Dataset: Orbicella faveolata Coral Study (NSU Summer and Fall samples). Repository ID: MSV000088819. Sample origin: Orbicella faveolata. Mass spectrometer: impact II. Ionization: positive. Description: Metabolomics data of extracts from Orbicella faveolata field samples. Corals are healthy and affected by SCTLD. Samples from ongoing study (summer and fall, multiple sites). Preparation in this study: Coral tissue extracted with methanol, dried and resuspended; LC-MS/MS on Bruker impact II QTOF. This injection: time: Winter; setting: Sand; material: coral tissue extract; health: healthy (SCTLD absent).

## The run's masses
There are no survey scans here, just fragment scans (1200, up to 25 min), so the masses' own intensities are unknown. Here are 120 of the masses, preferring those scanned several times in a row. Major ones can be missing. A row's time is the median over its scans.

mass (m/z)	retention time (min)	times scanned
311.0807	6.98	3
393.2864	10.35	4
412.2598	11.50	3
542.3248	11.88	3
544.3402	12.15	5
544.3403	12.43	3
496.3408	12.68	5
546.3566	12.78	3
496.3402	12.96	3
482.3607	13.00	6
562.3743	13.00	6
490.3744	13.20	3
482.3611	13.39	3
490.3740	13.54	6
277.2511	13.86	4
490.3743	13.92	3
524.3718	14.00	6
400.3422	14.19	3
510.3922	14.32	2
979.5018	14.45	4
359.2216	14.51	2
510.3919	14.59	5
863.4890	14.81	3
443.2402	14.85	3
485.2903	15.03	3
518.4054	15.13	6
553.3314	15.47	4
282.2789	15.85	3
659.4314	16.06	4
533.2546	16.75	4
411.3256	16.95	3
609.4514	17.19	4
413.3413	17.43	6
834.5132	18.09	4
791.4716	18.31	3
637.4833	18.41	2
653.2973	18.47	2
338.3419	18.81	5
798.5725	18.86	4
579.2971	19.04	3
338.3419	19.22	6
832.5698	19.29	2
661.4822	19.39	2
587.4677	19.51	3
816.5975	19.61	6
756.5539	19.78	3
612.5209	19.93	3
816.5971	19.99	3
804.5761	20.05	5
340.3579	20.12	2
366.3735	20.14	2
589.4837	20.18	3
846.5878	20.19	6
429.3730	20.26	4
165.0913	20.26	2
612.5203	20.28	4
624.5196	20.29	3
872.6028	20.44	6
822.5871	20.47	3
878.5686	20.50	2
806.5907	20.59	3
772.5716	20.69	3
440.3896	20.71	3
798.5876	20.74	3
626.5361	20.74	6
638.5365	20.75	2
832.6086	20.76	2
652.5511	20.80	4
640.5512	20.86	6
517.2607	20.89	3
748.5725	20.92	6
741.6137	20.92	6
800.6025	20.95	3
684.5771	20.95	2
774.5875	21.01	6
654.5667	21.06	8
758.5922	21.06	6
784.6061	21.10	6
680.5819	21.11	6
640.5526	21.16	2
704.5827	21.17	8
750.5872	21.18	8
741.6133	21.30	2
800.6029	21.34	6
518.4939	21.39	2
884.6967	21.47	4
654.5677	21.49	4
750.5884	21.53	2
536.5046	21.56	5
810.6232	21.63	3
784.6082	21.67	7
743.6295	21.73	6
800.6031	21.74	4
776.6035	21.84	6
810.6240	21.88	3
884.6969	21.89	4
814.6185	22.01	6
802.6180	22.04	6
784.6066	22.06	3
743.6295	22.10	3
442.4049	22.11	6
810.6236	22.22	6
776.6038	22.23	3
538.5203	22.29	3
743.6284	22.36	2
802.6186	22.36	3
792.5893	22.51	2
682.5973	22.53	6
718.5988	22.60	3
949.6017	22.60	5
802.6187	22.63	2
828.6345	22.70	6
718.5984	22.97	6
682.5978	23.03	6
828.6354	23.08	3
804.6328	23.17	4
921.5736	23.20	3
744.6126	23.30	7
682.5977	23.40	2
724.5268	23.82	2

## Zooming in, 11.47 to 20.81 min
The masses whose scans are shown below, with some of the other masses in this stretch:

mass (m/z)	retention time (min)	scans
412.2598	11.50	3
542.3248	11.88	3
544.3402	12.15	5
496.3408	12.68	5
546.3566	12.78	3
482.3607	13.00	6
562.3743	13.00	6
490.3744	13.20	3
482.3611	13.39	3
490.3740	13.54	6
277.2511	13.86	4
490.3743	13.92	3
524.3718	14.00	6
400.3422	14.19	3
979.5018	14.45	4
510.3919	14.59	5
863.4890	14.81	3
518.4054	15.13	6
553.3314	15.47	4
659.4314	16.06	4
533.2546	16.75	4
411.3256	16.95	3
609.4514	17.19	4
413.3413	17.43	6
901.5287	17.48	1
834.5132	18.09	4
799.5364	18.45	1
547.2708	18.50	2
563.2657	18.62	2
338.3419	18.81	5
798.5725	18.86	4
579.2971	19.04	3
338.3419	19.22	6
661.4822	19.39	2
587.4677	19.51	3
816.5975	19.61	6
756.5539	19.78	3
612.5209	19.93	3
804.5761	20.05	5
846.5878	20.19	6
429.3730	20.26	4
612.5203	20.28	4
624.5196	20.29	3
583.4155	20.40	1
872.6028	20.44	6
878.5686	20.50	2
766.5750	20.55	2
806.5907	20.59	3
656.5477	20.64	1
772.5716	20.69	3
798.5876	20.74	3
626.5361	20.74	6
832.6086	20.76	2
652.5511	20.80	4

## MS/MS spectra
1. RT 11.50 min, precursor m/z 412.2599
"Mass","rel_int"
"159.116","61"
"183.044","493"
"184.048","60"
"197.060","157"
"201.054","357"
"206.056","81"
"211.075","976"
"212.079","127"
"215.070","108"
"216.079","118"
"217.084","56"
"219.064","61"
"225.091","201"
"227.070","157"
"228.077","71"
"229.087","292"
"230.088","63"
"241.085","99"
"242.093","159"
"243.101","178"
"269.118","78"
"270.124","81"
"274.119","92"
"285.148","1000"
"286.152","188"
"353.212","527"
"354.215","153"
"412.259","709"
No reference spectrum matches. Formula candidates: C24H34N3O3+, score 0.57. The first would be C24H33N3O3 as [M+H]+. Under C24H34N3O3+: assigned product ions: 353.212 C23H29O3+, 285.148 C18H21O3+, 274.119 C14H16N3O3+, 270.124 C15H16N3O2+, 269.118 C17H17O3+, 243.101 C15H15O3+, 241.085 C15H13O3+, 229.087 C14H13O3+, 228.077 C12H10N3O2+, 227.070 C14H11O3+, 225.091 C15H13O2+, 215.070 C13H11O3+, 211.075 C14H11O2+, 206.056 C9H8N3O3+, 201.054 C12H9O3+, 197.060 C13H9O2+, 183.044 C12H7O2+.

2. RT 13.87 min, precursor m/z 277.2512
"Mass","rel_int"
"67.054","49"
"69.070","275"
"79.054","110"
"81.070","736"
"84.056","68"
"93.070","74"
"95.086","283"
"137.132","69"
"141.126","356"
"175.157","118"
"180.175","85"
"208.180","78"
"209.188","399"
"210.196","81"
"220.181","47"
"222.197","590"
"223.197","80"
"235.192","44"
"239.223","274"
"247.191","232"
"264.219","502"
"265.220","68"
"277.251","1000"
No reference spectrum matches. Formula: undetermined. Mass differences fit C5H8 to 209.188. Small ions: 137.132 C10H17+, 95.086 C7H11+, 93.070 C7H9+, 81.070 C6H9+, 79.054 C6H7+, 69.070 C5H9+, 67.054 C5H7+.

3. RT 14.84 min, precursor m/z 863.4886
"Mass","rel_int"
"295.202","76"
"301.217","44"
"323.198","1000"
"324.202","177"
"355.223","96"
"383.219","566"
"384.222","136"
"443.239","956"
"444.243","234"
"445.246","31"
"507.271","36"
Ion formula probably C48H72NaO12+. (p = 0.83).
Peak formulas, by exact mass: 295.202 C19H28NaO+ | 301.217 C20H29O2+ | 323.198 C20H28NaO2+ | 355.223 C21H32NaO3+ | 383.219 C22H32NaO4+ | 443.239 C24H36NaO6+

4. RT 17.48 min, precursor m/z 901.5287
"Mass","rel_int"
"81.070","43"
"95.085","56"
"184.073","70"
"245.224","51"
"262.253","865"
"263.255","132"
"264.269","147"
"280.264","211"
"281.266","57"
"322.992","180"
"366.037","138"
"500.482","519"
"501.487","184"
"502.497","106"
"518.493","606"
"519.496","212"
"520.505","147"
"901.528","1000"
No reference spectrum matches. Formula: undetermined. Small ions: 95.085 C7H11+, 81.070 C6H9+.

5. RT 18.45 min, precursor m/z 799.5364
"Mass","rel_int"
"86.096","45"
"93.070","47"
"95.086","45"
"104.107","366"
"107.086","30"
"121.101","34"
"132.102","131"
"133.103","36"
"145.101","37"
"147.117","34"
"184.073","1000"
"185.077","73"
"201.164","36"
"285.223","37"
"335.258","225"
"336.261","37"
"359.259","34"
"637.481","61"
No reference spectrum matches. Formula: undetermined. Small ions: 132.102 C6H14NO2+, 104.107 C5H14NO+. Possible markers: 104.107 (choline).

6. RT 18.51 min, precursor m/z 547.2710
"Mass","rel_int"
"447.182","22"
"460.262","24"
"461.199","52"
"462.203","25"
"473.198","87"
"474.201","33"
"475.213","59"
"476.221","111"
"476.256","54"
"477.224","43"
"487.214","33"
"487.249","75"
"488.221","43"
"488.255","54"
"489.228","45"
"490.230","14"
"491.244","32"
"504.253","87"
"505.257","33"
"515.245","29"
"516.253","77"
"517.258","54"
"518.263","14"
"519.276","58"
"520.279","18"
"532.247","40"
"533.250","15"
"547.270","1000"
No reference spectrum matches. Formula: undetermined. Mass differences fit CO to 519.276, CH4O to 515.245, C2H4O2 to 487.249.

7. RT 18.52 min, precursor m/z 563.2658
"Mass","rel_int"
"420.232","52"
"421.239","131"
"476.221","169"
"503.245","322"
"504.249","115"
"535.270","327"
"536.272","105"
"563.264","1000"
Ion formula probably C34H35N4O4+. (p = 0.82). Class: Tetrapyrroles and derivatives.
Peak formulas, by exact mass: 420.232 C30H30NO+ | 476.221 C32H30NO3+ (C2H5N3O lost) | 503.245 C32H31N4O2+ (C2H4O2 lost) | 535.270 C33H35N4O3+ (CO lost) | 563.264 C34H35N4O4+ (precursor)
Ranked candidates for C34H34N4O4 [M+H]+: C=CC1=C(C)c2cc3[nH]c(cc4nc(cc5[nH]c(cc1n2)c(C)c5CCC(=O)O)C(CCOC=O)=C4C)c(C)c3C=C: 0.20 | none of these: 0.80

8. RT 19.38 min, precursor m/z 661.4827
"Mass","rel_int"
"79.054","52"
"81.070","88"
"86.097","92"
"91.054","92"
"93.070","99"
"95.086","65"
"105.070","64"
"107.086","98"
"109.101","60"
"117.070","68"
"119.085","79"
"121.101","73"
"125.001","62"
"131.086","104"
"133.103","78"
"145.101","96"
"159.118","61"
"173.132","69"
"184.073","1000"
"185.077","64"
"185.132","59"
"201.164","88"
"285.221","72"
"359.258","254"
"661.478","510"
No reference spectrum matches. Formula: undetermined. Small ions: 173.132 C13H17+, 159.118 C12H15+, 145.101 C11H13+, 131.086 C10H11+, 121.101 C9H13+, 119.085 C9H11+, 117.070 C9H9+, 109.101 C8H13+, 107.086 C8H11+, 105.070 C8H9+, 95.086 C7H11+, 93.070 C7H9+, 91.054 C7H7+, 86.097 C5H12N+, 81.070 C6H9+, 79.054 C6H7+.

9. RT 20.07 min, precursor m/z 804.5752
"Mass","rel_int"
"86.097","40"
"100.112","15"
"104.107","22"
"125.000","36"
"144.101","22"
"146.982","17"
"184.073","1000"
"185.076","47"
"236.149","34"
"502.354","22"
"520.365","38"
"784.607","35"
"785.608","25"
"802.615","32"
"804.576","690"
Ion formula probably C43H83NO10P+. (p = 0.63).
Peak formulas, by exact mass: 86.097 C5H12N+ | 804.576 C43H83NO10P+ (precursor)

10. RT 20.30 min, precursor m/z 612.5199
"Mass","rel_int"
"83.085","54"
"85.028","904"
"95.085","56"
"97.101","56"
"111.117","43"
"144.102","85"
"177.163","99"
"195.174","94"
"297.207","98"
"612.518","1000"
Formula only (level 4): ion C36H70NO6+; adduct uncertain.
Peak formulas, by exact mass: 83.085 C6H11+ | 85.028 C4H5O2+ | 95.085 C7H11+ | 97.101 C7H13+ | 111.117 C8H15+ | 177.163 C13H21+ | 195.174 C13H23O+ | 297.207 C17H29O4+ | 612.518 C36H70NO6+ (precursor)

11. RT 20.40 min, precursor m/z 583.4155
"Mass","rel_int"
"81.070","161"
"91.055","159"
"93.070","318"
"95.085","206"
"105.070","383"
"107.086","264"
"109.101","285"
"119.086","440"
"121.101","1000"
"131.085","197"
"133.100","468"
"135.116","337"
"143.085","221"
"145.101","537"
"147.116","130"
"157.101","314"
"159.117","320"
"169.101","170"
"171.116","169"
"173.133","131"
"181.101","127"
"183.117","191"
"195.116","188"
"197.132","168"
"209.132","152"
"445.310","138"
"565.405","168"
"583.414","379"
Ion C40H55O3+, likely [M+H]+ of C40H54O3; structure open. (p = 0.81). Class: Prenol lipids.
Peak formulas, by exact mass: 81.070 C6H9+ | 91.055 C7H7+ | 93.070 C7H9+ | 95.085 C7H11+ | 105.070 C8H9+ | 107.086 C8H11+ | 109.101 C8H13+ | 119.086 C9H11+ | 121.101 C9H13+ | 131.085 C10H11+ | 133.100 C10H13+ | 135.116 C10H15+ | 143.085 C11H11+ | 145.101 C11H13+ | 147.116 C11H15+ | 157.101 C12H13+ | 159.117 C12H15+ | 169.101 C13H13+ | 171.116 C13H15+ | 173.133 C13H17+ | 181.101 C14H13+ | 183.117 C14H15+ | 195.116 C15H15+ | 197.132 C15H17+ | 209.132 C16H17+ | 445.310 C31H41O2+ | 565.405 C40H53O2+ (H2O lost) | 583.414 C40H55O3+ (precursor)

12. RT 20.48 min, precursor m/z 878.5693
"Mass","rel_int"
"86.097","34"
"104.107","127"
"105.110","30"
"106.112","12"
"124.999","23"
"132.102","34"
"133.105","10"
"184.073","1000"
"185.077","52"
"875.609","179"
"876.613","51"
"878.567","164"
Lipid: PC 44:12 (C52H80NO8P, [M+H]+).
Peak formulas, by exact mass: 104.107 C5H14NO+ | 878.567 C52H81NO8P+ (precursor)

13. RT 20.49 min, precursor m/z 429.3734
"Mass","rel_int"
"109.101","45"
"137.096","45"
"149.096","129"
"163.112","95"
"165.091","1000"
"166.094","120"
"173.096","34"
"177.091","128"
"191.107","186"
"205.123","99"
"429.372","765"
Ion formula C29H49O2+; adduct and structure open. (p = 0.98). Class: Prenol lipids.
Peak formulas, by exact mass: 109.101 C8H13+ | 137.096 C9H13O+ | 149.096 C10H13O+ | 163.112 C11H15O+ | 165.091 C10H13O2+ | 177.091 C11H13O2+ | 191.107 C12H15O2+ | 205.123 C13H17O2+ | 429.372 C29H49O2+ (precursor)

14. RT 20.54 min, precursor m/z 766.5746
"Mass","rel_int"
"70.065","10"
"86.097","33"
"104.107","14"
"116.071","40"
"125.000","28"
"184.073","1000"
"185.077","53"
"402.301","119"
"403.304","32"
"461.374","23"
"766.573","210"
[M+H]+ of PC O-36:5, C44H80NO7P (rule-based lipid annotation).
Peak formulas, by exact mass: 402.301 C25H40NO3+ | 766.573 C44H81NO7P+ (precursor)

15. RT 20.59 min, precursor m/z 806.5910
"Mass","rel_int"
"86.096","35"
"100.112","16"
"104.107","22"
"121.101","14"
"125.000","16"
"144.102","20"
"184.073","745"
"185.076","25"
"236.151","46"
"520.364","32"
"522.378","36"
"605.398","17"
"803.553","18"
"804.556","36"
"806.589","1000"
[M+H]+ of DGTS 40:9, C50H79NO7 (rule-based lipid annotation).
Peak formulas, by exact mass: 520.364 C30H50NO6+ | 522.378 C30H52NO6+ | 806.589 C50H80NO7+ (precursor)

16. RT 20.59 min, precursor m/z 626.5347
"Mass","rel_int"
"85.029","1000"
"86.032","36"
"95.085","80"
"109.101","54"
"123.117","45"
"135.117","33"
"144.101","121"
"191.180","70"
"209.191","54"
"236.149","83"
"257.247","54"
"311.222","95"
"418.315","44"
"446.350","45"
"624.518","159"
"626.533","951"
Precursor ion composition C37H72NO6+; no structure assigned.
Peak formulas, by exact mass: 85.029 C4H5O2+ | 95.085 C7H11+ | 109.101 C8H13+ | 123.117 C9H15+ | 191.180 C14H23+ | 236.149 C10H22NO5+ | 257.247 C16H33O2+ | 311.222 C18H31O4+ | 418.315 C22H44NO6+ | 626.533 C37H72NO6+ (precursor)

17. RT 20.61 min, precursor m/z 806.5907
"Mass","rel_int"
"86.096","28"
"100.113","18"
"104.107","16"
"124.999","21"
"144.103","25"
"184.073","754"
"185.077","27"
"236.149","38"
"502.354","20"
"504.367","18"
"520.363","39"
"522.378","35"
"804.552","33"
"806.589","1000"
[M+H]+ of DGTS 40:9, C50H79NO7 (rule-based lipid annotation).
Peak formulas, by exact mass: 236.149 C10H22NO5+ | 520.363 C30H50NO6+ | 522.378 C30H52NO6+ | 806.589 C50H80NO7+ (precursor)

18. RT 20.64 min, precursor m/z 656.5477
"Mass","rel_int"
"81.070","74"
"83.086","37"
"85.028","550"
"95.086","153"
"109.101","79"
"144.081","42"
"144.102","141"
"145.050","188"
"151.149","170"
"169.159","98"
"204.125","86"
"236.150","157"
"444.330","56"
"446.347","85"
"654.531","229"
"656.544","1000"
DGTS 28:0, C38H73NO7, [M+H]+; DGTS or DGTA betaine lipid by its class-specific fragments.
Peak formulas, by exact mass: 81.070 C6H9+ | 83.086 C6H11+ | 85.028 C4H5O2+ | 95.086 C7H11+ | 109.101 C8H13+ | 144.081 C10H10N+ | 144.102 C7H14NO2+ | 145.050 C6H9O4+ | 151.149 C11H19+ | 169.159 C11H21O+ | 236.150 C10H22NO5+ | 444.330 C24H46NO6+ | 446.347 C24H48NO6+ | 656.544 C38H74NO7+ (precursor)

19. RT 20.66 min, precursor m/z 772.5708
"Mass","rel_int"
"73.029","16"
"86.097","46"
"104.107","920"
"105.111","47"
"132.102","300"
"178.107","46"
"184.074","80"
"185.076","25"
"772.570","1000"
Ion formula probably C46H78NO8+.
Peak formulas, by exact mass: 86.097 C5H12N+ | 104.107 C5H14NO+ | 132.102 C6H14NO2+ | 178.107 C7H16NO4+ | 772.570 C46H78NO8+ (precursor)

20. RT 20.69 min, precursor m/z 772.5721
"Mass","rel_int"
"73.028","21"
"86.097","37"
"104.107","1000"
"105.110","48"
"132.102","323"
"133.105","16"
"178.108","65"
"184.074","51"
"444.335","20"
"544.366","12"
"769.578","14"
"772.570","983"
Ion formula probably C46H78NO8+.
Peak formulas, by exact mass: 104.107 C5H14NO+ | 132.102 C6H14NO2+ | 178.108 C7H16NO4+ | 772.570 C46H78NO8+ (precursor)

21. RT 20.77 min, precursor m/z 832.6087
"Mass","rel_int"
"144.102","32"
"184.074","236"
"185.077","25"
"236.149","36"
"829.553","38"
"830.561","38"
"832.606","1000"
DGTS or DGTA betaine lipid; DGTS 42:10; C52H81NO7; [M+H]+. Only the total of carbons and double bonds is known.
Peak formulas, by exact mass: 144.102 C7H14NO2+ | 236.149 C10H22NO5+ | 832.606 C52H82NO7+ (precursor)

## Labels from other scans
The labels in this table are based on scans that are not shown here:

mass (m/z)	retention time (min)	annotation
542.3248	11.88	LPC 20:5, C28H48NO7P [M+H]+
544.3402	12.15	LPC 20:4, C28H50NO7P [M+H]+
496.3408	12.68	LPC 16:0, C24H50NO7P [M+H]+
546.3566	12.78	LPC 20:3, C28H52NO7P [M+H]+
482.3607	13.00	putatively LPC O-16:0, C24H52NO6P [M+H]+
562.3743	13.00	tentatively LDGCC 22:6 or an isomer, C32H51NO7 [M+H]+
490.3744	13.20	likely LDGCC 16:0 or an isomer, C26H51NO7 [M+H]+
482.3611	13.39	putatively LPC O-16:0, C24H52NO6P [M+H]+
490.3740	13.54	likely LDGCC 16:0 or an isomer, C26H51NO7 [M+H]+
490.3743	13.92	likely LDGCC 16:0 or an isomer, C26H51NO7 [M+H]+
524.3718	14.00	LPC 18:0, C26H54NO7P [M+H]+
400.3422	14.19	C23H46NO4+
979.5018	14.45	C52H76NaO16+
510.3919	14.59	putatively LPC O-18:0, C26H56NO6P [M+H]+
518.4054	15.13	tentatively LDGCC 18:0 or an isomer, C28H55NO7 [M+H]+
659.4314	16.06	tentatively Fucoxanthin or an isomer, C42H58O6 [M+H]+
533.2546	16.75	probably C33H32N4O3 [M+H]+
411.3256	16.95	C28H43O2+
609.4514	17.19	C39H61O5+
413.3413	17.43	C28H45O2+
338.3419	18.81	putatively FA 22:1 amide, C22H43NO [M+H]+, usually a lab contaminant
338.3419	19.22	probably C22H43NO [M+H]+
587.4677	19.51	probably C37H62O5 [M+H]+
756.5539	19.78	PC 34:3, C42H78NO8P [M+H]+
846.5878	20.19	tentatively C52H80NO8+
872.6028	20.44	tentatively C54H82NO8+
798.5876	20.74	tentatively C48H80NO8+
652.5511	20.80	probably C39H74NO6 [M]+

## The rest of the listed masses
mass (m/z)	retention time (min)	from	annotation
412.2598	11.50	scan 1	no label
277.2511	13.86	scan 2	no label
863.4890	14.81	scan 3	tentatively C48H72NaO12+
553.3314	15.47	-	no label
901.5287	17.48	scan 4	no label
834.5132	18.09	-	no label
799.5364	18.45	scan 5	no label
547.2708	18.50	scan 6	no label
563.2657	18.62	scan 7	tentatively C34H35N4O4+
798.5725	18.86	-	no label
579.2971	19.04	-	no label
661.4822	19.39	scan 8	no label
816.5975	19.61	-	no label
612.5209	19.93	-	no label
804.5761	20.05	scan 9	tentatively C43H83NO10P+
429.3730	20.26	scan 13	C29H49O2+
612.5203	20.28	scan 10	C36H70NO6+
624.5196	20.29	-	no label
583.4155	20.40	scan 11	probably C40H54O3 [M+H]+
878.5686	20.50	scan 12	PC 44:12, C52H80NO8P [M+H]+
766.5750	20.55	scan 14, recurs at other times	PC O-36:5, C44H80NO7P [M+H]+ (perhaps background, or a peak's tail)
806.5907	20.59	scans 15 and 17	DGTS 40:9, C50H79NO7 [M+H]+
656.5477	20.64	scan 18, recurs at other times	DGTS 28:0, C38H73NO7 [M+H]+ (perhaps background, or a peak's tail)
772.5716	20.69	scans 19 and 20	tentatively C46H78NO8+
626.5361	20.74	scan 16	C37H72NO6+
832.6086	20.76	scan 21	DGTS 42:10, C52H81NO7 [M+H]+